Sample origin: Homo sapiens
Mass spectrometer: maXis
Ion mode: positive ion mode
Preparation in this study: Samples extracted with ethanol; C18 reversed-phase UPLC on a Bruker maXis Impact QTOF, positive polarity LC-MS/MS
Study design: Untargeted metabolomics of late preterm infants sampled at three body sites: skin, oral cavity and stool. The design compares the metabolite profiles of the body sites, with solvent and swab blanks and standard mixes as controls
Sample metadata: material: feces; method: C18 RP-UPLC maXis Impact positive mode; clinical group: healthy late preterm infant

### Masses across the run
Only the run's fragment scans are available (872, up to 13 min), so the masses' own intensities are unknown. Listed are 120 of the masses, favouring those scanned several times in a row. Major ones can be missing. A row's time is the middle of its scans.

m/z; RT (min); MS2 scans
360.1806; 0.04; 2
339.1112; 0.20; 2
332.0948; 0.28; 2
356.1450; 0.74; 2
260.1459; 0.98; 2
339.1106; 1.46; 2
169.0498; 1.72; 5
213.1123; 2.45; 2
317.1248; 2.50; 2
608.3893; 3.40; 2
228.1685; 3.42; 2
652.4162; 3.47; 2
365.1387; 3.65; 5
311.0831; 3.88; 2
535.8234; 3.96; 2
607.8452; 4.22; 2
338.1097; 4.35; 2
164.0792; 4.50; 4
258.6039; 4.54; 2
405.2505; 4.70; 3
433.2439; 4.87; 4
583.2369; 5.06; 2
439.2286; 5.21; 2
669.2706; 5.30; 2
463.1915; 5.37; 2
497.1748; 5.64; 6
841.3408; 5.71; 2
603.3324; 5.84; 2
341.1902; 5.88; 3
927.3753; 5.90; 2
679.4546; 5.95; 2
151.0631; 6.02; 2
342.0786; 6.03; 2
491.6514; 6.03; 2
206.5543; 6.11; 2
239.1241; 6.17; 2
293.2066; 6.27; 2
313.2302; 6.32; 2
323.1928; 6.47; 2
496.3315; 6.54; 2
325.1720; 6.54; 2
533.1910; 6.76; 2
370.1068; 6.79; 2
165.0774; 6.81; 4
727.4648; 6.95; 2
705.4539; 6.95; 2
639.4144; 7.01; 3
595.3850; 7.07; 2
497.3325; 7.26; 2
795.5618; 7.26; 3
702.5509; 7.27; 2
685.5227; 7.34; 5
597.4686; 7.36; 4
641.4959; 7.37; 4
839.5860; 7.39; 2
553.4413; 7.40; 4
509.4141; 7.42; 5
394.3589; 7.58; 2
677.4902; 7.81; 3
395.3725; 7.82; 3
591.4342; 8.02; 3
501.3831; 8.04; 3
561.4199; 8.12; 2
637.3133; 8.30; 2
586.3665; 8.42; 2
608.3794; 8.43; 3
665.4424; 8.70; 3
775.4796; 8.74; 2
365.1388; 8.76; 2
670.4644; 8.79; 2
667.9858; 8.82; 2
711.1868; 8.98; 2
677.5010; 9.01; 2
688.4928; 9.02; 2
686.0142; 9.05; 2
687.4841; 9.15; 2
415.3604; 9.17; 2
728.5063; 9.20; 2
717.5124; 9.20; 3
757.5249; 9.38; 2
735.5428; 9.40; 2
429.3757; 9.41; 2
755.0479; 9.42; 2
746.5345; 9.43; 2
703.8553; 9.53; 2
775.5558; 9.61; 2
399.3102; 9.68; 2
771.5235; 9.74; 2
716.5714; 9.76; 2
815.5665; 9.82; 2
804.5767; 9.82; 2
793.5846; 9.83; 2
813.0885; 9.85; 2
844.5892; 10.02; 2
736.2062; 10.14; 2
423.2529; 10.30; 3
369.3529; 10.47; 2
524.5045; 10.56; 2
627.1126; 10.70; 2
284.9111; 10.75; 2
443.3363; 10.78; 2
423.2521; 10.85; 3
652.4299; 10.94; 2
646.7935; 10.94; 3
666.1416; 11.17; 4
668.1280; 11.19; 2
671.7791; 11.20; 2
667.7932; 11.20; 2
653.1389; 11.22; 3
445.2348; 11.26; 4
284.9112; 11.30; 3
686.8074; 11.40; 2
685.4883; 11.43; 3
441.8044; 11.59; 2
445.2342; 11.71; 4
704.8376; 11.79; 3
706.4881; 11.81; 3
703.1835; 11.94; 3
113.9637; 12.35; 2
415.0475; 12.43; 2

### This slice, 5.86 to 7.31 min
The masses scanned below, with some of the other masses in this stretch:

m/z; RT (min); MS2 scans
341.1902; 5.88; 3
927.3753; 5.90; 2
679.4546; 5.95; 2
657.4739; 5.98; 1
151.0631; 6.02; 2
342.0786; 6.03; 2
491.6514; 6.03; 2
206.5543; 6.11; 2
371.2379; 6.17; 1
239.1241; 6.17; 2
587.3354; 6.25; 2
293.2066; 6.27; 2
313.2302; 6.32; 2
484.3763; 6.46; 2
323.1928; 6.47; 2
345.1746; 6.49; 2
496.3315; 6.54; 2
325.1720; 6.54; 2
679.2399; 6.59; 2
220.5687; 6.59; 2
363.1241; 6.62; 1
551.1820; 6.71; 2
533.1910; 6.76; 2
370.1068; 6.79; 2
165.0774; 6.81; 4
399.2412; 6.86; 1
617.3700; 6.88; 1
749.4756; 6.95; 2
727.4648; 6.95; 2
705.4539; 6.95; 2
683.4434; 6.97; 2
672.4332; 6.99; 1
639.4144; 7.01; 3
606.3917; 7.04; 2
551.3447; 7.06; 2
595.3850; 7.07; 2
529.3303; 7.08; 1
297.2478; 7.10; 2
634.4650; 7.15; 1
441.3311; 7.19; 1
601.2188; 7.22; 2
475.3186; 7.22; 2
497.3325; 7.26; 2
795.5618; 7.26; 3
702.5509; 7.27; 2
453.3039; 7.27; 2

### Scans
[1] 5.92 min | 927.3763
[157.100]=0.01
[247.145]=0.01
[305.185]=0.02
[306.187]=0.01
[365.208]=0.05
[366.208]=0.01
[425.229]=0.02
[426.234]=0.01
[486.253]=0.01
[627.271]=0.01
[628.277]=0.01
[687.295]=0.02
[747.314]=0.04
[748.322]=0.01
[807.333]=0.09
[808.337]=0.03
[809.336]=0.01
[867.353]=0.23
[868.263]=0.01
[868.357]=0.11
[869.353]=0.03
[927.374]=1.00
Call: Losses from the precursor: C2H4O2 to 867.353, C6H12O6 to 747.314. No formula scored well. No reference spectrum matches.

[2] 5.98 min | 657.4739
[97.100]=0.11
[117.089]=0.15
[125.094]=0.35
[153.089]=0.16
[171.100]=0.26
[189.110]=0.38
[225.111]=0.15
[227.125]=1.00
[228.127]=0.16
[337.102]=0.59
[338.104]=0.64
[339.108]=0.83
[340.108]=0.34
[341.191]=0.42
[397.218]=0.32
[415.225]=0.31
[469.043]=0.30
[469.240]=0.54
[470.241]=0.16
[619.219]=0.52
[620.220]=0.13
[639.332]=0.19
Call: By mass alone: 97.100 C7H13+. No formula scored well. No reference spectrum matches.

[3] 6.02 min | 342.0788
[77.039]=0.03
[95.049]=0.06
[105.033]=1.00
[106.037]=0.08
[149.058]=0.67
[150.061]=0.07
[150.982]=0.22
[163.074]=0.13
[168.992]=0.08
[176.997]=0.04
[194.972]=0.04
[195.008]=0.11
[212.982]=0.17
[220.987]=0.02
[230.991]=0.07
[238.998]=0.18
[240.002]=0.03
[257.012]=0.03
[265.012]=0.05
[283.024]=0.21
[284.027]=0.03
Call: Reads as calcium adduct ion (CaC17H19N2OCl+).

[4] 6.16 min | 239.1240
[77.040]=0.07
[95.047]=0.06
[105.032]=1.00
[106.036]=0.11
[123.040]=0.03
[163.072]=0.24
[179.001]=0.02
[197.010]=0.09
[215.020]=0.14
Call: Candidate ion formulas, none certain: C8H19N2O6+ 0.40. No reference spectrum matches.

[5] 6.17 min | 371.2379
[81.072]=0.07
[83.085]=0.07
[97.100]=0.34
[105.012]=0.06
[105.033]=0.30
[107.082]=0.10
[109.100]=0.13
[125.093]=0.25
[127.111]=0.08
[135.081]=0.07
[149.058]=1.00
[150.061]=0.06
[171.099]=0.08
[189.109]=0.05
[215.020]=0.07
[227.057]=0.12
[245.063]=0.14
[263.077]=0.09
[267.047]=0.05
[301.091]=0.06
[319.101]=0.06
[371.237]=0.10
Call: By mass alone: 97.100 C7H13+, 83.085 C6H11+, 81.072 C6H9+. No formula scored well. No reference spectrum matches.

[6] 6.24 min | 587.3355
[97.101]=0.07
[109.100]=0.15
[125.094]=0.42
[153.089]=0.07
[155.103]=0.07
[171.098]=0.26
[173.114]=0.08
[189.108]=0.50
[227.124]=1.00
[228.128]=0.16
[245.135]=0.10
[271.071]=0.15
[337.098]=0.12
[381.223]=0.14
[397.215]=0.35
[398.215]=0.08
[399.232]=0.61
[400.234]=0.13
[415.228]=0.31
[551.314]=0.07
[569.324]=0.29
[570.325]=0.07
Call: Losses from the precursor: H2O to 569.324. By mass alone: 97.101 C7H13+. No formula scored well. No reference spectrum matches.

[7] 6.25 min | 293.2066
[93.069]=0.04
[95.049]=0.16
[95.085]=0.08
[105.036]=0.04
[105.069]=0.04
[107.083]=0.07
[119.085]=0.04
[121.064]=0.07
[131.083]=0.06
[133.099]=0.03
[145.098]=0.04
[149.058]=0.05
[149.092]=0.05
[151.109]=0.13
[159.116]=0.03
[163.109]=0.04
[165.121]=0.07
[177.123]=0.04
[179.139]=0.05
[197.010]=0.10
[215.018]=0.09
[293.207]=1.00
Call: Tentative composition C16H30NaO3+. This scan alone may not settle the call.
Fragment ions: 149.058: C7H10NaO2+; 149.092: C8H14NaO+; 151.109: C8H16NaO+; 163.109: C9H16NaO+; 293.207: C16H30NaO3+ precursor

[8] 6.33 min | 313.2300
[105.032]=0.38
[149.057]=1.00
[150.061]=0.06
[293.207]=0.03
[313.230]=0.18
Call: Tentative composition C18H31O4+. The selected precursor is its M+2 isotope peak.

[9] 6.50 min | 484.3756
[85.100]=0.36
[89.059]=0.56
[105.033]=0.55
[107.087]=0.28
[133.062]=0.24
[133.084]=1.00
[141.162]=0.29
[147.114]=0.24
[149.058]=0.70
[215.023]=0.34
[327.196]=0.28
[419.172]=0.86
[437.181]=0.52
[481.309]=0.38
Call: By mass alone: 107.087 C8H11+, 89.059 C4H9O2+, 85.100 C6H13+. No formula scored well. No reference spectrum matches.

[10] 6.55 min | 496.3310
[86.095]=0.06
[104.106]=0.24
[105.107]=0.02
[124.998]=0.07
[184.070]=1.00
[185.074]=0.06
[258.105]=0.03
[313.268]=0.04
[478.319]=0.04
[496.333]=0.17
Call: By mass alone: 104.106 C5H14NO+, 86.095 C5H12N+. No formula scored well. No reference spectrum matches.

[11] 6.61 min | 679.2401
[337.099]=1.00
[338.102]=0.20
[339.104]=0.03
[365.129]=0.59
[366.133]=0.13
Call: Candidate ion formulas, none certain: C36H39O13+ 0.17; C29H43O18+ 0.08. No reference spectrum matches.

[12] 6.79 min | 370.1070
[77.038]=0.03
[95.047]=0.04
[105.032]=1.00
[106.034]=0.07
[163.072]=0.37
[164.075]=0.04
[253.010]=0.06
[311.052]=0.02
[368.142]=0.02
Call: Candidate ion formulas, none certain: C16H18F2N3O3S+ 0.79; C15H20N3O6S+ 0.21. The first would be C16H17F2N3O3S as [M+H]+. Assuming C16H18F2N3O3S+: fragment formulas: 253.010 C10H6FN2O3S+, 163.072 C6H12FN2S+. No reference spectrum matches.

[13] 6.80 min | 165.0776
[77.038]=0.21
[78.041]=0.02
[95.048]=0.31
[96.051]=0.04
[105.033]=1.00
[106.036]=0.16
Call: Candidate ion formulas, none certain: C7H9N4O+ 0.81. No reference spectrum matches.

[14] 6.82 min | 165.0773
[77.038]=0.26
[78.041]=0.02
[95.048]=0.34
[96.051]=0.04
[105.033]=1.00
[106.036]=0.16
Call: Candidate ion formulas, none certain: C7H9N4O+ 0.81. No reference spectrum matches.

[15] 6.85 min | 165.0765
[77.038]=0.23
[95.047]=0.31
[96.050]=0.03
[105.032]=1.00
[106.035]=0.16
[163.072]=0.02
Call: Candidate ion formulas, none certain: C7H9N4O+ 0.30. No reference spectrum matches.

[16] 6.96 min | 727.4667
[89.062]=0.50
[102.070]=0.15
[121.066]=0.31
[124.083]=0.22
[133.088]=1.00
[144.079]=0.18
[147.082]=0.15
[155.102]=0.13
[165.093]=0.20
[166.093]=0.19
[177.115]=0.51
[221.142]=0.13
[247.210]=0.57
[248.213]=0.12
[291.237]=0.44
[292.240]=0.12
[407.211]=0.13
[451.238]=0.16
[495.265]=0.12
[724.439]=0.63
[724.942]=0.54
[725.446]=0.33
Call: Tentative composition C37H68NaO12+. This ion alone may not settle the call.

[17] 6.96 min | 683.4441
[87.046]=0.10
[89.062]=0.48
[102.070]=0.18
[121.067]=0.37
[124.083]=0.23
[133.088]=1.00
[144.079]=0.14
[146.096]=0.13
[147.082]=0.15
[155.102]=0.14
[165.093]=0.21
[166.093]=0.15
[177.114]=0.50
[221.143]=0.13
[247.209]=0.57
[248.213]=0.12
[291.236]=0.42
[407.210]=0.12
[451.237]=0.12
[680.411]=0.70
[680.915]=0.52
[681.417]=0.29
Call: Tentative composition C35H64NaO11+. This scan alone may not settle the call.

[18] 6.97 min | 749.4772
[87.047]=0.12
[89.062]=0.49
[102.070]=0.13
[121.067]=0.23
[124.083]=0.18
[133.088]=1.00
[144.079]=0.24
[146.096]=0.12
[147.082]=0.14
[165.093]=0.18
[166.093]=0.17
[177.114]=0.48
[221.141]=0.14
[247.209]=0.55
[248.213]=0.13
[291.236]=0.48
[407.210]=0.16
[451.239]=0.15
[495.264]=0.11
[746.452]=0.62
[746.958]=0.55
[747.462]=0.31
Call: By mass alone: 89.062 C4H9O2+. No formula scored well. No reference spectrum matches.

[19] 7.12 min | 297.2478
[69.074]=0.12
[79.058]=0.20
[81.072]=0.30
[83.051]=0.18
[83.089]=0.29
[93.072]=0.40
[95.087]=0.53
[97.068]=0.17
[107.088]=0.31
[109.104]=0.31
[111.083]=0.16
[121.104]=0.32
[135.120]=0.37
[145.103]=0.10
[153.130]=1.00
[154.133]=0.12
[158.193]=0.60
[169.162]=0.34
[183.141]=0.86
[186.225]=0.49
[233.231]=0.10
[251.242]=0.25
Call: Losses from the precursor: CH2O2 to 251.242. By mass alone: 95.087 C7H11+, 93.072 C7H9+. No formula scored well. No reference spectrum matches.

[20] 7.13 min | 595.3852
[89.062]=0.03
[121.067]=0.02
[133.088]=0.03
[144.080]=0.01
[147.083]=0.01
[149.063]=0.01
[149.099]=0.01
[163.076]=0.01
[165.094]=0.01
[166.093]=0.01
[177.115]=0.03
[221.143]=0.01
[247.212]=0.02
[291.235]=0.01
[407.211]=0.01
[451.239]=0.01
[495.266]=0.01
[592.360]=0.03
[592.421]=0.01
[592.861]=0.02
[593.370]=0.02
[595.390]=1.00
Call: Tentative composition C31H56NaO9+. This ion alone may not settle the call.

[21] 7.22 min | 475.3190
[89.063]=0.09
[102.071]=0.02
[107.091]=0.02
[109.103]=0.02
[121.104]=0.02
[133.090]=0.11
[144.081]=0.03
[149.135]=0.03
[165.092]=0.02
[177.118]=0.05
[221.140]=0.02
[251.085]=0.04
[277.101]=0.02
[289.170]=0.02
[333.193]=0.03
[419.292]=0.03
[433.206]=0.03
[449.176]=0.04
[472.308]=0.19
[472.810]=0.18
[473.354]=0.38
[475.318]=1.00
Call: Tentative composition C27H43N2O5+. The call may need more than this one scan.

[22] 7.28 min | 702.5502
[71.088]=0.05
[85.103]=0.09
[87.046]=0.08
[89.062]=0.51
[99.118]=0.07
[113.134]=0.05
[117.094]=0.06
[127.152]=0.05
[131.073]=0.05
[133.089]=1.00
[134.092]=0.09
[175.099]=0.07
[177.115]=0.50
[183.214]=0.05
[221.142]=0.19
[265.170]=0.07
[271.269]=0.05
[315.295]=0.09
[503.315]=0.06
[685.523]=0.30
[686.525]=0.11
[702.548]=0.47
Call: Losses from the precursor: NH3 to 685.523. By mass alone: 99.118 C7H15+. No formula scored well. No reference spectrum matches.

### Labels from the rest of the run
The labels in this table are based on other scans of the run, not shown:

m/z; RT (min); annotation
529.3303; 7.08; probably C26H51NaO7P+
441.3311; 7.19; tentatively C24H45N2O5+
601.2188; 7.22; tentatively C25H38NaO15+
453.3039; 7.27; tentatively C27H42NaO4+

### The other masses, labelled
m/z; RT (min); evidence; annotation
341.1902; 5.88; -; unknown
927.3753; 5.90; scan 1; unknown
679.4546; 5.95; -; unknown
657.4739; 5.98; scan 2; unknown
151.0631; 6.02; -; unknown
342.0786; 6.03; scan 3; probably a calcium adduct ion
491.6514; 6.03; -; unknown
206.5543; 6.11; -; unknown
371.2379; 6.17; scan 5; unknown
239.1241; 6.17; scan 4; unknown
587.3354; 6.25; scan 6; unknown
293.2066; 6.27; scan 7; tentatively C16H30NaO3+
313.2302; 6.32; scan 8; perhaps an isotope peak of C18H31O4+
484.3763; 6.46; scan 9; unknown
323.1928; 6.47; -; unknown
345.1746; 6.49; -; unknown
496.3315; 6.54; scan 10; unknown
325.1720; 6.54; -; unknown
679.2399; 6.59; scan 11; unknown
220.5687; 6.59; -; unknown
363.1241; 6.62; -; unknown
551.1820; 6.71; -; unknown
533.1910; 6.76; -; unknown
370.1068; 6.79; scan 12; unknown
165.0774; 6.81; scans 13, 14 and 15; unknown
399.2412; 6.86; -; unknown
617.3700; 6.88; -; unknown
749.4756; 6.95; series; probably an ethoxylated polymer, one of a series with steps of C2H4O
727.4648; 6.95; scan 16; tentatively C37H68NaO12+, in a PEG-type series, so probably a contaminant
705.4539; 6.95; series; probably an ethoxylated polymer, one of a series with steps of C2H4O
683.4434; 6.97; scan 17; tentatively C35H64NaO11+, in a PEG-type series, so probably a contaminant
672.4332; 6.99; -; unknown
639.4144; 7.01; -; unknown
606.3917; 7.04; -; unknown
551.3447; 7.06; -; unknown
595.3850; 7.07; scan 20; tentatively C31H56NaO9+
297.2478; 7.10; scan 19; unknown
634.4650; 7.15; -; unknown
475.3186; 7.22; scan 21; tentatively C27H43N2O5+
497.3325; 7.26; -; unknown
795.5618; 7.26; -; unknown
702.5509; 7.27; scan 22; unknown